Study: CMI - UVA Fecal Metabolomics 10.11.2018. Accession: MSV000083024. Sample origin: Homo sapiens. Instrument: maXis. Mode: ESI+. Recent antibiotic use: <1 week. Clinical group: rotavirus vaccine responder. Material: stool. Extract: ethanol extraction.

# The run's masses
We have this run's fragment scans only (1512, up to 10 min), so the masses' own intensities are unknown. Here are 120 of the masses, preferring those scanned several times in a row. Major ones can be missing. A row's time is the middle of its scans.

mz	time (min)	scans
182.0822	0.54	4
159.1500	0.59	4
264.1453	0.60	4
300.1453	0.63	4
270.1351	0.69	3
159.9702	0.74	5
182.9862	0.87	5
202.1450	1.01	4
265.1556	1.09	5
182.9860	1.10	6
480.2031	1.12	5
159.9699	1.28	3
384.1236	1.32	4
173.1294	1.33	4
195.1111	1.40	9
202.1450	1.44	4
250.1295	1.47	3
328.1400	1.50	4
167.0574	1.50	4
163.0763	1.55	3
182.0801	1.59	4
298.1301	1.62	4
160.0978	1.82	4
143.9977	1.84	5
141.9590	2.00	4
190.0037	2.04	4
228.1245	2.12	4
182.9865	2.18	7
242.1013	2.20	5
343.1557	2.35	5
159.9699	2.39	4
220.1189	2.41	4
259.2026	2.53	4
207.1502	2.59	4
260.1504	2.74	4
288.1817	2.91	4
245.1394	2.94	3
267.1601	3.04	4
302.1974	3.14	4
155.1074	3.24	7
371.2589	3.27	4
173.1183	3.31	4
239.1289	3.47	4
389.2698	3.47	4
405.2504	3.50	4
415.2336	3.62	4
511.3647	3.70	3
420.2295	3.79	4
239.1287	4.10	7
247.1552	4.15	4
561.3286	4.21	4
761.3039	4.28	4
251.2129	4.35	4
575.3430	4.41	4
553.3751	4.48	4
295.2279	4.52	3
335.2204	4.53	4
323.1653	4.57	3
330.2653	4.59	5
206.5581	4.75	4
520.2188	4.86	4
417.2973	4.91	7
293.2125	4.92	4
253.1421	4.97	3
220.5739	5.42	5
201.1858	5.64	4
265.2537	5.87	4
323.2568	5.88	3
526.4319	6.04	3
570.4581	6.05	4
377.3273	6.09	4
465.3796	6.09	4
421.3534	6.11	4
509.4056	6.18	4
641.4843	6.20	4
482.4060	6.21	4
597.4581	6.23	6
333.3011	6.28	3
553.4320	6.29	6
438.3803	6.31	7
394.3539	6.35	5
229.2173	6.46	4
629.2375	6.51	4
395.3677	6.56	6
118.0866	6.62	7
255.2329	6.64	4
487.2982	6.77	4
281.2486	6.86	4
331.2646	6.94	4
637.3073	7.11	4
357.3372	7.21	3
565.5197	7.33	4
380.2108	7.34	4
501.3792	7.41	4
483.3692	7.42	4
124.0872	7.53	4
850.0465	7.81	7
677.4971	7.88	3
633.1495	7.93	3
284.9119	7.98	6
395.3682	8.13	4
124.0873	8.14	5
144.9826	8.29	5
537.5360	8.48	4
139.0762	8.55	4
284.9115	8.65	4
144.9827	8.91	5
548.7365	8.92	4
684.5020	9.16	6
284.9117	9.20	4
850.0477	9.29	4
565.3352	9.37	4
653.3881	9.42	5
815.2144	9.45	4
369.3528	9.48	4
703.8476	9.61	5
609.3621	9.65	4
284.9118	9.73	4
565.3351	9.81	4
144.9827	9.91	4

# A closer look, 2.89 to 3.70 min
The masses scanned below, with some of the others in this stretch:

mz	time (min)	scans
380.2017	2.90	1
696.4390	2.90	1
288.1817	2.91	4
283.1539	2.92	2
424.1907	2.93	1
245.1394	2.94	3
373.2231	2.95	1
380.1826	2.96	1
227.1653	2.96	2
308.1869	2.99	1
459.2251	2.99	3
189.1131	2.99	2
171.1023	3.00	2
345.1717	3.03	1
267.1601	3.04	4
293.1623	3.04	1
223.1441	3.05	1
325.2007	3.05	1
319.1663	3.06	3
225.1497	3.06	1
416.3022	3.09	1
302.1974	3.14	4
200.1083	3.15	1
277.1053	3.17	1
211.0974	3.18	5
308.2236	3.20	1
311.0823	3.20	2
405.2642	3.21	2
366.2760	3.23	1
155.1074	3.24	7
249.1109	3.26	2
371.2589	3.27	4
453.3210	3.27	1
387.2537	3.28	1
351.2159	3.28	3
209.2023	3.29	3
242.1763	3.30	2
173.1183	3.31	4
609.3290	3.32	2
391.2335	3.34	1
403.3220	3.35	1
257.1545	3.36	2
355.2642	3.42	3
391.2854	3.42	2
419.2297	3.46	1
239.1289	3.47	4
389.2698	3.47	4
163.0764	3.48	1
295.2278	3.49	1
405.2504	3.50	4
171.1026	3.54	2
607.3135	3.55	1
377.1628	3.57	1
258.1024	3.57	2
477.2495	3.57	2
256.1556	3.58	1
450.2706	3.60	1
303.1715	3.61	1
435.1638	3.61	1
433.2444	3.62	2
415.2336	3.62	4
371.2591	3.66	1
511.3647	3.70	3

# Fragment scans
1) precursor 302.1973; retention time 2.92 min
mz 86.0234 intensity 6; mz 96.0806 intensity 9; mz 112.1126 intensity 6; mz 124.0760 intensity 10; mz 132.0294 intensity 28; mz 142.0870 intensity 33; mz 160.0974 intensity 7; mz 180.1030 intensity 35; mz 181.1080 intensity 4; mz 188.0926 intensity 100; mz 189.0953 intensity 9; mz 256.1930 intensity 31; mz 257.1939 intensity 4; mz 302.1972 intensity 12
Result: Likely formula C15H27NO5 ([M+H]+, ion C15H28NO5+).
Peak assignments: 302.1972 = precursor; 188.0926 = C8H14NO4+ (C7H14O lost); 160.0974 = C7H14NO3+ (C8H14O2 lost); 142.0870 = C7H12NO2+ (C8H16O3 lost); 132.0294 = C4H6NO4+ (C11H22O lost); 124.0760 = C7H10NO+ (C8H18O4 lost); 112.1126 = C7H14N+ (C8H14O5 lost); 96.0806 = C6H10N+; 86.0234 = C3H4NO2+

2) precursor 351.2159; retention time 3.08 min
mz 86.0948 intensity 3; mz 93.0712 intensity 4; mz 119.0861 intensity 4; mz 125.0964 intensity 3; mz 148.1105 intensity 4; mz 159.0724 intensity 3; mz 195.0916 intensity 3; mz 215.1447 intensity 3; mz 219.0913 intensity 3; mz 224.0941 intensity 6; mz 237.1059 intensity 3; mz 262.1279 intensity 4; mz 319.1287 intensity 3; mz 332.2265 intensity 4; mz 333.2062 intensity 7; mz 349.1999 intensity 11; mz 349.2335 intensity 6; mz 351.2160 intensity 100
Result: Fragments with one fitting formula: 125.0964 C8H13O+, 119.0861 C9H11+.

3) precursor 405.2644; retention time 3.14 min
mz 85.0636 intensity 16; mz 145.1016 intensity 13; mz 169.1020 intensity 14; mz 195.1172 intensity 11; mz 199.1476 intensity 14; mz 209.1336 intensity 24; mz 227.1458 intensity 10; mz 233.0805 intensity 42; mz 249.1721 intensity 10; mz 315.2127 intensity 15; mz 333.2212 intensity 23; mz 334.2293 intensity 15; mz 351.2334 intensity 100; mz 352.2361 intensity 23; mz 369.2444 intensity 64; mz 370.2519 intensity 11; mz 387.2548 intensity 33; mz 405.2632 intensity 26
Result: Likely formula C24H36O5 ([M+H]+, ion C24H37O5+).
Structure candidates for C24H36O5 [M+H]+, most likely first: 3alpha,12alpha-Dihydroxy-6-oxo-5beta-chol-7-en-24-oic Acid, CC(CCC(=O)O)C1CCC2C3=CC(=O)C4CC(O)CCC4(C)C3CC(O)C21C (0.22); 6,7-diketolithocholic acid, CC(CCC(=O)O)C1CCC2C3C(=O)C(=O)C4CC(O)CCC4(C)C3CCC12C (0.17); 7alpha,12alpha-dihydroxy-3-oxochol-4-en-24-oate, CC(CCC(=O)O)C1CCC2C3C(O)CC4=CC(=O)CCC4(C)C3CC(O)C12C (0.13); 3alpha-Hydroxy-1,7-dioxo-5beta-cholan-24-oic Acid, CC(CCC(=O)O)C1CCC2C3C(=O)CC4CC(O)CC(=O)C4(C)C3CCC12C (0.08); not listed (0.40)
Peak assignments: 405.2632 = precursor; 387.2548 = C24H35O4+ (H2O lost); 370.2519 = C24H34O3+•; 369.2444 = C24H33O3+ (2 H2O lost); 351.2334 = C24H31O2+ (3 H2O lost); 334.2293 = C24H30O+•; 333.2212 = C24H29O+; 315.2127 = C24H27+; 233.0805 = C13H13O4+ (C11H24O lost); 209.1336 = C16H17+; 195.1172 = C15H15+; 169.1020 = C13H13+; 145.1016 = C11H13+

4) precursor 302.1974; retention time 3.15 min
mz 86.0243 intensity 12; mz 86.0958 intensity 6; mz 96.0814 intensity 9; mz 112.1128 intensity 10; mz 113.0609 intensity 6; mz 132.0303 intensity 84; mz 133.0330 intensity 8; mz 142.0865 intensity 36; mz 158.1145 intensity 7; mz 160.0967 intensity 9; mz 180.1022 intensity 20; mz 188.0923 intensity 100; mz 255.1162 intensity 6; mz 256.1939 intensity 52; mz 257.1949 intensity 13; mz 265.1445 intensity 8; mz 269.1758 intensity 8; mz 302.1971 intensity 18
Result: Likely formula C15H27NO5 ([M+H]+, ion C15H28NO5+).
Peak assignments: 302.1971 = precursor; 188.0923 = C8H14NO4+ (C7H14O lost); 160.0967 = C7H14NO3+ (C8H14O2 lost); 142.0865 = C7H12NO2+ (C8H16O3 lost); 132.0303 = C4H6NO4+ (C11H22O lost); 113.0609 = C6H9O2+ (C9H19NO3 lost); 112.1128 = C7H14N+ (C8H14O5 lost); 96.0814 = C6H10N+; 86.0958 = C5H12N+; 86.0243 = C3H4NO2+

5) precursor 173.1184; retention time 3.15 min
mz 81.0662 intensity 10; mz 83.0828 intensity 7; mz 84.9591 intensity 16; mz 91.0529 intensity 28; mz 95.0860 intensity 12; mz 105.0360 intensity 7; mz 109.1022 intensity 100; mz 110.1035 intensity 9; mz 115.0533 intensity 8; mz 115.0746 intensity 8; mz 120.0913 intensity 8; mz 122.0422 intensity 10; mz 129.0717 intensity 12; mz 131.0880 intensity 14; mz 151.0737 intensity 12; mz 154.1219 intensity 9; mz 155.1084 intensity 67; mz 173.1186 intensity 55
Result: Best ion formula, uncertain: C9H17O3+.

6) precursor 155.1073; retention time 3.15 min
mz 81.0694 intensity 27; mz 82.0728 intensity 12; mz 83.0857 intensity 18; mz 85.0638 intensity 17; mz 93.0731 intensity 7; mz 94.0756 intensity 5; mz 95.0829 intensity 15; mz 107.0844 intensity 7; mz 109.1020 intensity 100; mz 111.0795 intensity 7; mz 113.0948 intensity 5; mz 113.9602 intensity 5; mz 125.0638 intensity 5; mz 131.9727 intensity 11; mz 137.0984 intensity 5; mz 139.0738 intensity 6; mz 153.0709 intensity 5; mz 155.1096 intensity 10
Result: Likely formula C9H14O2 ([M+H]+, ion C9H15O2+). This scan alone may not settle the call.
Structure candidates for C9H14O2 [M+H]+, most likely first: 5-pent-1-enyloxolan-2-one, CCCC=CC1CCC(=O)O1 (0.13); 5-(3-methylbut-1-enyl)oxolan-2-one, CC(C)C=CC1CCC(=O)O1 (0.04); not listed (0.83)
Peak assignments: 109.1020 = C8H13+ (CH2O2 lost); 83.0857 = C6H11+ (C3H4O2 lost); 81.0694 = C6H9+ (C3H6O2 lost)

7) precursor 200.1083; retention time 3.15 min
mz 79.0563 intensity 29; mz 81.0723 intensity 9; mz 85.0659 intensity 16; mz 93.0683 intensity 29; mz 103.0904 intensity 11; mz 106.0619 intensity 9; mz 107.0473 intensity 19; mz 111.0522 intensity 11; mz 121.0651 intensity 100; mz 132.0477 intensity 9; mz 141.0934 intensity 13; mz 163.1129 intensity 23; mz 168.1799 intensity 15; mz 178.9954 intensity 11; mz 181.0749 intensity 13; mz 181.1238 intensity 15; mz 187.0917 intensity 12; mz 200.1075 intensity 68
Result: Fragments with one fitting formula: 121.0651 C8H9O+.

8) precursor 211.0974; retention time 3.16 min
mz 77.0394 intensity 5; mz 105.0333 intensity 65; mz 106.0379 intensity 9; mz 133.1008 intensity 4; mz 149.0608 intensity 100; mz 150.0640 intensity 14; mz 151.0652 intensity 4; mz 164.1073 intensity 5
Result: Likely formula C11H14O4 ([M+H]+, ion C11H15O4+). This scan alone may not settle the call.
Structure candidates for C11H14O4 [M+H]+, most likely first: 2-(2-Hydroxyethoxy)ethyl benzoate, O=C(OCCOCCO)c1ccccc1 (0.35); 2-(methoxymethoxy)ethyl benzoate, COCOCCOC(=O)c1ccccc1 (0.18); not listed (0.47)
Peak assignments: 149.0608 = C9H9O2+ (C2H6O2 lost); 105.0333 = C7H5O+ (C4H10O3 lost); 77.0394 = C6H5+ (C5H10O4 lost)

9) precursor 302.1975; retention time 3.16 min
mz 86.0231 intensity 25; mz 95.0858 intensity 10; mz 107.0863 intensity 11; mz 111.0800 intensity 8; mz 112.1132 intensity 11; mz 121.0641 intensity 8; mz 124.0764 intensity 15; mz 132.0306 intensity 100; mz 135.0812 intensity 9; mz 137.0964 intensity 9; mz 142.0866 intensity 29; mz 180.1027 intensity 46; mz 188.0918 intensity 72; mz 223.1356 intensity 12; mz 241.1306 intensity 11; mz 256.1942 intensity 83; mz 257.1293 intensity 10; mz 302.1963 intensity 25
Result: The ion is C15H28NO5+. This scan alone may not settle the call.

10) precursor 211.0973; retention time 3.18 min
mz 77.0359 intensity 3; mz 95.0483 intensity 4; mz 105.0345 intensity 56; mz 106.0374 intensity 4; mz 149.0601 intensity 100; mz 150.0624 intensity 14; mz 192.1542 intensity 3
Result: Likely 2-(2-Hydroxyethoxy)ethyl benzoate, O=C(OCCOCCO)c1ccccc1 (C11H14O4, [M+H]+). This scan alone may not settle the call.
Structure candidates for C11H14O4 [M+H]+, most likely first: 2-(2-Hydroxyethoxy)ethyl benzoate, O=C(OCCOCCO)c1ccccc1 (0.77); not listed (0.23)
Peak assignments: 149.0601 = C9H9O2+ (piece *CCOC(=O)c1ccccc1); 105.0345 = C7H5O+ benzoyl

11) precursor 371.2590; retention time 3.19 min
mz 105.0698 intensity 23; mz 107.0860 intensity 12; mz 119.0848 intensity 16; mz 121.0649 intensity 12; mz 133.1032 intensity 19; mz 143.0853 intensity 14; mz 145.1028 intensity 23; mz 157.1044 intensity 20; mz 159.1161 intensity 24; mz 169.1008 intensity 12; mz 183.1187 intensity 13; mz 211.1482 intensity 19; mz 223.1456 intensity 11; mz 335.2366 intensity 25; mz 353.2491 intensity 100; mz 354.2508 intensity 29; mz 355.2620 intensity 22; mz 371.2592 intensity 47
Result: The ion is C24H35O3+.

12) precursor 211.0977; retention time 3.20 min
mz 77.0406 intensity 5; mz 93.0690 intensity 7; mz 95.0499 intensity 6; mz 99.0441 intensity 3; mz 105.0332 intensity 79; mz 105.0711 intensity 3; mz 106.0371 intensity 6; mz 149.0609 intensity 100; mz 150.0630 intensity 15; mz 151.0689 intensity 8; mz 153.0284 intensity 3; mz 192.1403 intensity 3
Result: [M+H]+ of C11H14O4; best candidate, uncertain: 2-(2-Hydroxyethoxy)ethyl benzoate, O=C(OCCOCCO)c1ccccc1. This scan alone may not settle the call.
Structure candidates for C11H14O4 [M+H]+, most likely first: 2-(2-Hydroxyethoxy)ethyl benzoate, O=C(OCCOCCO)c1ccccc1 (0.59); not listed (0.41)
Peak assignments: 149.0609 = C9H9O2+ (C2H6O2 lost); 105.0332 = C7H5O+ (C4H10O3 lost); 95.0499 = C6H7O+ (C5H8O3 lost)

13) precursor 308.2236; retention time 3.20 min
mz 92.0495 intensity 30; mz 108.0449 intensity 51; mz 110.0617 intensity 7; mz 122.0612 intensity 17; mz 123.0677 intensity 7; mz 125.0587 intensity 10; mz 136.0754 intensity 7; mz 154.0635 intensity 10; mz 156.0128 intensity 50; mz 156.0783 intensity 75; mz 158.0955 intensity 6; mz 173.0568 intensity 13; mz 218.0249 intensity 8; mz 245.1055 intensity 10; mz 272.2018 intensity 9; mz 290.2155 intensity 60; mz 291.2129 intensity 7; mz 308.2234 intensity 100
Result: Likely formula C18H29NO3 ([M+H]+, ion C18H30NO3+).
Peak assignments: 308.2234 = precursor; 272.2018 = C18H26NO+ (2 H2O lost); 154.0635 = C8H10O3+•; 136.0754 = C8H10NO+ (C10H20O2 lost); 122.0612 = C7H8NO+ (C11H22O2 lost); 108.0449 = C6H6NO+; 92.0495 = C6H6N+

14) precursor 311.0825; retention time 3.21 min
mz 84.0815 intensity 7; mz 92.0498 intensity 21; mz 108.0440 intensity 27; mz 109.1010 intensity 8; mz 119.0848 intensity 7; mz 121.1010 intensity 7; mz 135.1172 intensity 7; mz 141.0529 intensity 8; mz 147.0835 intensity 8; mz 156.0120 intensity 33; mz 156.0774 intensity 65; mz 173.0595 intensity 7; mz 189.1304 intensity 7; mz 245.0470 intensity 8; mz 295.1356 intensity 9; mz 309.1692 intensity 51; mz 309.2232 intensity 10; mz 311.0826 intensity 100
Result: Likely Sulfadimethoxine, COc1cc(NS(=O)(=O)c2ccc(N)cc2)nc(OC)n1 (C12H14N4O4S, [M+H]+).
Structure candidates for C12H14N4O4S [M+H]+, most likely first: Sulfadimethoxine, COc1cc(NS(=O)(=O)c2ccc(N)cc2)nc(OC)n1 (0.78); Sulfadoxine, COc1ncnc(NS(=O)(=O)c2ccc(N)cc2)c1OC (0.12); sulphamoprine, COc1cc(OC)nc(NS(=O)(=O)c2ccc(N)cc2)n1 (0.07); not listed (0.03)
Peak assignments: 311.0826 = precursor; 245.0470 = C8H11N3O4S+•; 156.0774 = C6H10N3O2+ (piece *Nc1cc(OC)nc(OC)n1); 156.0120 = C6H6NO2S+ (piece *S(=O)(=O)c1ccc(N)cc1); 141.0529 = C5H7N3O2+•; 135.1172 = C10H15+ (C2N4O4S lost); 121.1010 = C9H13+ (C3H2N4O4S lost); 109.1010 = C8H13+; 108.0440 = C6H6NO+; 92.0498 = C6H6N+ (piece *c1ccc(N)cc1); 84.0815 = C5H10N+

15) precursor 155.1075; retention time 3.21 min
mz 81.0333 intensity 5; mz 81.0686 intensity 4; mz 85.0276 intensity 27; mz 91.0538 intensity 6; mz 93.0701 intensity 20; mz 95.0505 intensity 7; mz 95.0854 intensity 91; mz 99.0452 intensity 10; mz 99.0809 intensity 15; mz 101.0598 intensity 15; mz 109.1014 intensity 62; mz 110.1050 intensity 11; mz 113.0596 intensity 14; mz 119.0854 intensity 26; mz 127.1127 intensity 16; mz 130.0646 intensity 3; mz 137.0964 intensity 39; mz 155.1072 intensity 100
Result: The ion is C9H15O2+.
Peak assignments: 155.1072 = precursor; 137.0964 = C9H13O+ (H2O lost); 127.1127 = C8H15O+ (CO lost); 119.0854 = C9H11+ (2 H2O lost); 113.0596 = C6H9O2+ (C3H6 lost); 109.1014 = C8H13+ (CH2O2 lost); 101.0598 = C5H9O2+ (C4H6 lost); 99.0809 = C6H11O+ (C3H4O lost); 99.0452 = C5H7O2+ (C4H8 lost); 95.0854 = C7H11+ (C2H4O2 lost); 93.0701 = C7H9+ (C2H6O2 lost); 91.0538 = C7H7+; 85.0276 = C4H5O2+ (C5H10 lost); 81.0333 = C5H5O+ (C4H10O lost)

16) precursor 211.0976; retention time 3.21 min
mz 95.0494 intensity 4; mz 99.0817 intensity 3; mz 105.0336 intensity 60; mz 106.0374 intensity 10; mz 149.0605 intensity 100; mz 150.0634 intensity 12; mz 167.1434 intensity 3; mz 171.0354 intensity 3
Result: [M+H]+ of C11H14O4; best candidate, uncertain: 2-(2-Hydroxyethoxy)ethyl benzoate, O=C(OCCOCCO)c1ccccc1. This scan alone may not settle the call.
Structure candidates for C11H14O4 [M+H]+, most likely first: 2-(2-Hydroxyethoxy)ethyl benzoate, O=C(OCCOCCO)c1ccccc1 (0.60); not listed (0.40)
Peak assignments: 149.0605 = C9H9O2+ (C2H6O2 lost); 105.0336 = C7H5O+ (C4H10O3 lost); 95.0494 = C6H7O+ (C5H8O3 lost)

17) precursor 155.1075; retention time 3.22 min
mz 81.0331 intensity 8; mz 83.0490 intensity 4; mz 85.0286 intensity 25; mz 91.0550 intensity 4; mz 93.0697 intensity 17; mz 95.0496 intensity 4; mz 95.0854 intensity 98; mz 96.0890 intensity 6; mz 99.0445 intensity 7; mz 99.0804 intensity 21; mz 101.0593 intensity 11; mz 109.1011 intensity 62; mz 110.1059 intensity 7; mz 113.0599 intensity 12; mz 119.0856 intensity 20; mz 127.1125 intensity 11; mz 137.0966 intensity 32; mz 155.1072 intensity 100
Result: The ion is C9H15O2+.
Peak assignments: 155.1072 = precursor; 137.0966 = C9H13O+ (H2O lost); 127.1125 = C8H15O+ (CO lost); 119.0856 = C9H11+ (2 H2O lost); 113.0599 = C6H9O2+ (C3H6 lost); 109.1011 = C8H13+ (CH2O2 lost); 101.0593 = C5H9O2+ (C4H6 lost); 99.0804 = C6H11O+ (C3H4O lost); 99.0445 = C5H7O2+ (C4H8 lost); 95.0854 = C7H11+ (C2H4O2 lost); 95.0496 = C6H7O+ (C3H8O lost); 93.0697 = C7H9+ (C2H6O2 lost); 91.0550 = C7H7+; 85.0286 = C4H5O2+ (C5H10 lost); 83.0490 = C5H7O+ (C4H8O lost); 81.0331 = C5H5O+ (C4H10O lost)

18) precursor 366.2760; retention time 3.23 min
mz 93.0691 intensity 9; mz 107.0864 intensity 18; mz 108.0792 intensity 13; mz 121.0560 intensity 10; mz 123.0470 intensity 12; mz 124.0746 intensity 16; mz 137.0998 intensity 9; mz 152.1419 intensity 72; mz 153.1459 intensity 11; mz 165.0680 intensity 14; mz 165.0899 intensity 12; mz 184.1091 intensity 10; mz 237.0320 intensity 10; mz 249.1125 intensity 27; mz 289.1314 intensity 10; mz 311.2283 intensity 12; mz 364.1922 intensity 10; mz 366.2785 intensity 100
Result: Fragments with one fitting formula: 107.0864 C8H11+.

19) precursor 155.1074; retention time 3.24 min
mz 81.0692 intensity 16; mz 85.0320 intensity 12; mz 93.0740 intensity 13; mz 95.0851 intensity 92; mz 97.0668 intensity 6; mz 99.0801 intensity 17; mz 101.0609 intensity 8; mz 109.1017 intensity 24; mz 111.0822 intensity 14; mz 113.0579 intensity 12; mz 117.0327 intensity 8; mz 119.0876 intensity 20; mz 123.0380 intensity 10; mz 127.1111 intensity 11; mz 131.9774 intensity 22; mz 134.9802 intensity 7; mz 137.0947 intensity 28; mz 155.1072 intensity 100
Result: Likely formula C9H14O2 ([M+H]+, ion C9H15O2+). This scan alone may not settle the call.
Structure candidates for C9H14O2 [M+H]+, most likely first: 5-pent-1-enyloxolan-2-one, CCCC=CC1CCC(=O)O1 (0.13); 5-(3-methylbut-1-enyl)oxolan-2-one, CC(C)C=CC1CCC(=O)O1 (0.04); not listed (0.83)
Peak assignments: 155.1072 = precursor; 109.1017 = C8H13+ (CH2O2 lost); 101.0609 = C5H9O2+ (C4H6 lost); 99.0801 = C6H11O+ (C3H4O lost); 95.0851 = C7H11+ (C2H4O2 lost); 81.0692 = C6H9+ (C3H6O2 lost)

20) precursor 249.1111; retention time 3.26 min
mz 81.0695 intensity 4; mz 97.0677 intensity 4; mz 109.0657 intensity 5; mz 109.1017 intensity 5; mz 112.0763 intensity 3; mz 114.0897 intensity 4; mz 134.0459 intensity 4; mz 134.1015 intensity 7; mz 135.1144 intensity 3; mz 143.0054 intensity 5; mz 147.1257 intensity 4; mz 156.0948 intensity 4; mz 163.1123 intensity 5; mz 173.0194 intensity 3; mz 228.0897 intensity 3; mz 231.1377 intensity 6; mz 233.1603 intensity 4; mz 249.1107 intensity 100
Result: Best ion formula, uncertain: C12H18NaO4+. This scan alone may not settle the call.

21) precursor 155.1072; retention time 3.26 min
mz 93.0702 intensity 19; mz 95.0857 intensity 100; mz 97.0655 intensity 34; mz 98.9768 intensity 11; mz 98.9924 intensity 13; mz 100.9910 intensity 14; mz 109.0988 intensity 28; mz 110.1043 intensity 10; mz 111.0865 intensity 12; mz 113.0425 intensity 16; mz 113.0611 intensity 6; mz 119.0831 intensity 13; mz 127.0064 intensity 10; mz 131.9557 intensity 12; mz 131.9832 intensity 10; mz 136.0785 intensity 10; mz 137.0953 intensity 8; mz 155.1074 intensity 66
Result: Likely formula C9H14O2 ([M+H]+, ion C9H15O2+).
Structure candidates for C9H14O2 [M+H]+, most likely first: Octahydrocoumarin, trans-(-)-, O=C1CCC2CCCCC2O1 (0.22); Godecke, O=C1CC2(CCCCC2)CO1 (0.09); not listed (0.69)
Peak assignments: 155.1074 = precursor; 97.0655 = C6H9O+ (C3H6O lost); 95.0857 = C7H11+ (C2H4O2 lost); 93.0702 = C7H9+ (C2H6O2 lost)

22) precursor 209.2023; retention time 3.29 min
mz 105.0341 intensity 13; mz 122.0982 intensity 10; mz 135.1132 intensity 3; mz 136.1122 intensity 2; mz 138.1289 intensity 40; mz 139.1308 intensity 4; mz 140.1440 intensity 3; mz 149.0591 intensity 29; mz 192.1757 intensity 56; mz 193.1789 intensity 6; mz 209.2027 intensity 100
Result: The ion is C13H25N2+.
Peak assignments: 209.2027 = precursor; 192.1757 = C13H22N+ (NH3 lost); 140.1440 = C9H18N+ (C4H7N lost); 138.1289 = C9H16N+ (C4H9N lost); 136.1122 = C9H14N+ (C4H11N lost)

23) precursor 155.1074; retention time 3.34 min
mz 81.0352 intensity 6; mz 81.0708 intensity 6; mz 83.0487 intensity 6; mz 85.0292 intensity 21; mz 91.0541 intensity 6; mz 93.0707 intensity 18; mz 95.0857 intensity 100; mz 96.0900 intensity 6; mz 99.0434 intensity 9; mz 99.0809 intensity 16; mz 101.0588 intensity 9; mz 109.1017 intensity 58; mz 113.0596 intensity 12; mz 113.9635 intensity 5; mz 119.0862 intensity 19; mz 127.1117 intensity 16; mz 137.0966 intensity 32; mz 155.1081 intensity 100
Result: The ion is C9H15O2+.
Peak assignments: 155.1081 = precursor; 137.0966 = C9H13O+ (H2O lost); 127.1117 = C8H15O+ (CO lost); 119.0862 = C9H11+ (2 H2O lost); 113.0596 = C6H9O2+ (C3H6 lost); 109.1017 = C8H13+ (CH2O2 lost); 99.0809 = C6H11O+ (C3H4O lost); 99.0434 = C5H7O2+ (C4H8 lost); 95.0857 = C7H11+ (C2H4O2 lost); 93.0707 = C7H9+ (C2H6O2 lost); 91.0541 = C7H7+; 85.0292 = C4H5O2+ (C5H10 lost); 83.0487 = C5H7O+ (C4H8O lost); 81.0708 = C6H9+ (C3H6O2 lost)

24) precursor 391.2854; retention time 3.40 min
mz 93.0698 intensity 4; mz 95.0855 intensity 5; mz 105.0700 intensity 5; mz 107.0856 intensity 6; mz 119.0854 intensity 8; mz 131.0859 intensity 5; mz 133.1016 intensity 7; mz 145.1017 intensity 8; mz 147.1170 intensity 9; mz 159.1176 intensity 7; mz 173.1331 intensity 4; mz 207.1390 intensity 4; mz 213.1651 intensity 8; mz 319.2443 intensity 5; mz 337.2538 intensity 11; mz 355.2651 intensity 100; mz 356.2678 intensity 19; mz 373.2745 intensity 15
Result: [M+H-H2O]+ of cholic acid (C24H40O5); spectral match. CC(CCC(=O)O)C1CCC2C3C(O)CC4CC(O)CCC4(C)C3CC(O)C12C Ambiguous: 1beta,3alpha,7alpha-Trihydroxy-5beta-cholan-24-oic Acid (CC(CCC(=O)O)C1CCC2C3C(O)CC4CC(O)CC(O)C4(C)C3CCC12C) fits too.
Peak assignments: 373.2745 = C24H37O3+ (H2O lost); 355.2651 = C24H35O2+ (2 H2O lost); 337.2538 = C24H33O+ (3 H2O lost); 319.2443 = C24H31+; 213.1651 = C16H21+ (C8H18O4 lost); 207.1390 = C13H19O2+ (C11H20O2 lost); 173.1331 = C13H17+; 159.1176 = C12H15+; 147.1170 = C11H15+; 145.1017 = C11H13+; 133.1016 = C10H13+; 131.0859 = C10H11+; 119.0854 = C9H11+; 107.0856 = C8H11+; 105.0700 = C8H9+

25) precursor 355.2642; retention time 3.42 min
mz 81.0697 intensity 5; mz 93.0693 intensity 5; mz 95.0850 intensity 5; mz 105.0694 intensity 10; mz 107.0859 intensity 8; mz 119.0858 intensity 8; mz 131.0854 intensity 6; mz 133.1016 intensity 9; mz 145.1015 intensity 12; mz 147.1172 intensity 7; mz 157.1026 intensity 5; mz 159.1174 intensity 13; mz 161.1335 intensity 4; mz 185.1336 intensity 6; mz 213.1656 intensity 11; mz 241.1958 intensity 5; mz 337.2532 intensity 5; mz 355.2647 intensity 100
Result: The ion is C24H35O2+.
Structure candidates for C24H38O4 [M+H-2H2O]+, most likely first: Apocholic acid, CC(CCC(=O)O)C1CCC2=C3CCC4CC(O)CCC4(C)C3CC(O)C21C (0.19); CC(CCC(=O)O)C1CCC2C3C(O)CC4CCC=CC4(C)C3CC(O)C12C (0.11); not listed (0.70)
Peak assignments: 355.2647 = precursor; 337.2532 = C24H33O+ (H2O lost); 241.1958 = C18H25+ (C6H10O2 lost); 185.1336 = C14H17+ (C10H18O2 lost); 161.1335 = C12H17+ (C12H18O2 lost); 159.1174 = C12H15+ (C12H20O2 lost); 147.1172 = C11H15+; 145.1015 = C11H13+; 133.1016 = C10H13+; 131.0854 = C10H11+; 119.0858 = C9H11+; 107.0859 = C8H11+; 105.0694 = C8H9+; 95.0850 = C7H11+; 93.0693 = C7H9+; 81.0697 = C6H9+

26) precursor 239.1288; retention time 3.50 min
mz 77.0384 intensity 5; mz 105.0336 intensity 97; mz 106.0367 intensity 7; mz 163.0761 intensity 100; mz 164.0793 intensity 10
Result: Likely formula C13H18O4 ([M+H]+, ion C13H19O4+).
Peak assignments: 163.0761 = C10H11O2+ (C3H8O2 lost); 105.0336 = C7H5O+ (C6H14O3 lost); 77.0384 = C6H5+ (C7H14O4 lost)

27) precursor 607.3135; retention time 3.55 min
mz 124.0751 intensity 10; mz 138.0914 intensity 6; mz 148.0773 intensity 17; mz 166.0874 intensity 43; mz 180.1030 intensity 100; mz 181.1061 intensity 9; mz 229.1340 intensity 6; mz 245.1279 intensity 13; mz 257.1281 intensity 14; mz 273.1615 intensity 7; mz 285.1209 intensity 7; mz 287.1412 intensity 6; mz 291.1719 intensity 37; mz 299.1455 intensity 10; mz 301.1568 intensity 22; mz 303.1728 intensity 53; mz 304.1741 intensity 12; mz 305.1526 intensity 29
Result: Likely formula C33H42N4O7 ([M+H]+, ion C33H43N4O7+).
Peak assignments: 305.1526 = C19H19N3O+•; 303.1728 = C20H21N3+•; 301.1568 = C17H21N2O3+; 291.1719 = C16H23N2O3+; 285.1209 = C11H17N4O5+; 273.1615 = C16H21N2O2+; 257.1281 = C15H17N2O2+; 229.1340 = C14H17N2O+; 180.1030 = C10H14NO2+; 166.0874 = C9H12NO2+; 138.0914 = C8H12NO+

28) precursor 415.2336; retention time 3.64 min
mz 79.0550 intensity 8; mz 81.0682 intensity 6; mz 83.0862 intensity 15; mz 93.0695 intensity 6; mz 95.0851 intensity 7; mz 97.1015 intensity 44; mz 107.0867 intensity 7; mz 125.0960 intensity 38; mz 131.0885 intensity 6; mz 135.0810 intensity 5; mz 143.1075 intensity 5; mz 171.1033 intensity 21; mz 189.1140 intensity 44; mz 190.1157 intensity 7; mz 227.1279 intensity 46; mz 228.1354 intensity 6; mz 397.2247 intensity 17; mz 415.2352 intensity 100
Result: The ion is C21H35O8+.
Peak assignments: 415.2352 = precursor; 397.2247 = C21H33O7+ (H2O lost); 227.1279 = C12H19O4+ (C9H16O4 lost); 143.1075 = C8H15O2+; 135.0810 = C9H11O+; 125.0960 = C8H13O+; 107.0867 = C8H11+; 97.1015 = C7H13+; 95.0851 = C7H11+; 93.0695 = C7H9+; 83.0862 = C6H11+; 79.0550 = C6H7+

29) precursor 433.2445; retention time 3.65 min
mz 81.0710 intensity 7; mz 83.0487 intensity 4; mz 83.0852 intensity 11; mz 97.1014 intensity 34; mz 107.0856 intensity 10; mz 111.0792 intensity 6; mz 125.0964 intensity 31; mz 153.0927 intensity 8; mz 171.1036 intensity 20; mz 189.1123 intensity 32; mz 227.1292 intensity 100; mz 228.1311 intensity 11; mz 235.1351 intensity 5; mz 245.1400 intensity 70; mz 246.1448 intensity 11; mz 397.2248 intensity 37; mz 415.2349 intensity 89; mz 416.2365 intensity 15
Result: Best ion formula, uncertain: C21H37O9+.
Peak assignments: 415.2349 = C21H35O8+ (H2O lost); 397.2248 = C21H33O7+ (2 H2O lost); 245.1400 = C12H21O5+ (C9H16O4 lost); 227.1292 = C12H19O4+; 189.1123 = C9H17O4+; 125.0964 = C8H13O+; 107.0856 = C8H11+; 97.1014 = C7H13+; 83.0852 = C6H11+; 83.0487 = C5H7O+; 81.0710 = C6H9+

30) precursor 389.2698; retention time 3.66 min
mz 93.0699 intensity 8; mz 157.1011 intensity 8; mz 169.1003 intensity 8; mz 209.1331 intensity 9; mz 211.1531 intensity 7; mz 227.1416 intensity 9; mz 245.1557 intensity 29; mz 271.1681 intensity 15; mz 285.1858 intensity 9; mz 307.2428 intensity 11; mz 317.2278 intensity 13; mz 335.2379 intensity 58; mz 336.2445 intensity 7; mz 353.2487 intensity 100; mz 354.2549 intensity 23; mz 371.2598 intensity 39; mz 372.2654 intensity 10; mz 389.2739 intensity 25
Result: The ion is C24H37O4+.
Peak assignments: 389.2739 = precursor; 371.2598 = C24H35O3+ (H2O lost); 353.2487 = C24H33O2+ (2 H2O lost); 335.2379 = C24H31O+ (3 H2O lost); 317.2278 = C24H29+; 307.2428 = C23H31+; 285.1858 = C19H25O2+ (C5H12O2 lost); 209.1331 = C16H17+; 157.1011 = C12H13+; 93.0699 = C7H9+

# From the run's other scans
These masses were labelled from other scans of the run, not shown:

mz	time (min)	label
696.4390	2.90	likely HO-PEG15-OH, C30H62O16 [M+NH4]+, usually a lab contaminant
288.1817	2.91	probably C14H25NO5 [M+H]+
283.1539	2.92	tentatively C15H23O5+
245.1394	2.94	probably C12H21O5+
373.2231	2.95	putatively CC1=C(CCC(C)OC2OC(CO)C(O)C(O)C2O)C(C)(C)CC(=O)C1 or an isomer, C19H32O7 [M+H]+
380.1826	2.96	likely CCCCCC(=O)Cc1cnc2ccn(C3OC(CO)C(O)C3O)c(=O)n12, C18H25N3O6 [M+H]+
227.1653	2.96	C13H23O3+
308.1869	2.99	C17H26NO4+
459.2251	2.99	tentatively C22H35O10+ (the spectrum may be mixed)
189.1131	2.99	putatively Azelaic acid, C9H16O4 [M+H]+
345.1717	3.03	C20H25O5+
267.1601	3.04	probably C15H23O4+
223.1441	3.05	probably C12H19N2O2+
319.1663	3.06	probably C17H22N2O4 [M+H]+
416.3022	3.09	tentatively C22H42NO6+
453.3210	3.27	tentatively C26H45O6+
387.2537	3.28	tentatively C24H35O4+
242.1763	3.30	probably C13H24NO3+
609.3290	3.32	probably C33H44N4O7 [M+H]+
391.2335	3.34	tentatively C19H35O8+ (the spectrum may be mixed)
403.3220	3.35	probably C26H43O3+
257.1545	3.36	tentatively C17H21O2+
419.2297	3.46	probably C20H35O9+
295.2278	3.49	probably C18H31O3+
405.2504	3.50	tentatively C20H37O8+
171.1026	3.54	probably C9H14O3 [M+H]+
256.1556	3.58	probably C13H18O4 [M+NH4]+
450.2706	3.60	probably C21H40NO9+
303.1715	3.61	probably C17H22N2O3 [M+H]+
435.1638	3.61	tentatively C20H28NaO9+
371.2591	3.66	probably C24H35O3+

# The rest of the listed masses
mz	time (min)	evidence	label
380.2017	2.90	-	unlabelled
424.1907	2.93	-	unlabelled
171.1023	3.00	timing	probably [M+H-H2O]+ of the molecule that gives 189.1131 (putatively Azelaic acid)
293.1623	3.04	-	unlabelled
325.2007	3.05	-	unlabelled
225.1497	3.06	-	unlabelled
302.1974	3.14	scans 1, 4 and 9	probably C15H27NO5 [M+H]+
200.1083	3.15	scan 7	unlabelled
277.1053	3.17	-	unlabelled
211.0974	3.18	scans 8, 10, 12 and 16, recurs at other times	likely 2-(2-Hydroxyethoxy)ethyl benzoate, C11H14O4 [M+H]+, usually a lab contaminant (perhaps background, or a peak's tail)
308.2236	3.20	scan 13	probably C18H29NO3 [M+H]+
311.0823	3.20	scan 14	likely Sulfadimethoxine, C12H14N4O4S [M+H]+, often an added standard
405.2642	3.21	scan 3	probably C24H36O5 [M+H]+
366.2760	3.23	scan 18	unlabelled
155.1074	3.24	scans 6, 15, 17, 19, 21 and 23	probably C9H14O2 [M+H]+
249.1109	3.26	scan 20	tentatively C12H18NaO4+
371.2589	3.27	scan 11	probably C24H35O3+
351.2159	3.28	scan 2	unlabelled
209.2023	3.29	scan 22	C13H25N2+
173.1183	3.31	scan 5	tentatively C9H17O3+
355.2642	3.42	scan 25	C24H35O2+
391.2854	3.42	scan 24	putatively cholic acid or an isomer, C24H40O5 [M+H-H2O]+
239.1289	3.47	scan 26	probably C13H18O4 [M+H]+
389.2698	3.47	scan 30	C24H37O4+
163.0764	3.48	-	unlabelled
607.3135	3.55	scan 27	probably C33H42N4O7 [M+H]+
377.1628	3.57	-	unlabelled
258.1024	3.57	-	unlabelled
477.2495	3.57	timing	probably [2M+H]+ of the molecule that gives 256.1556 (C13H18O4)
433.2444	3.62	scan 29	tentatively C21H37O9+
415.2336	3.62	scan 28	C21H35O8+
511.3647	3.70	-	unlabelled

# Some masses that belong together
- At 2.99 min, 2 masses probably come from one molecule, putatively Azelaic acid (C9H16O4): 189.1131 [M+H]+ and 171.1023 [M+H-H2O]+.
- At 3.58 min, 2 masses probably come from one molecule, C13H18O4: 256.1556 [M+NH4]+ and 477.2495 [2M+H]+.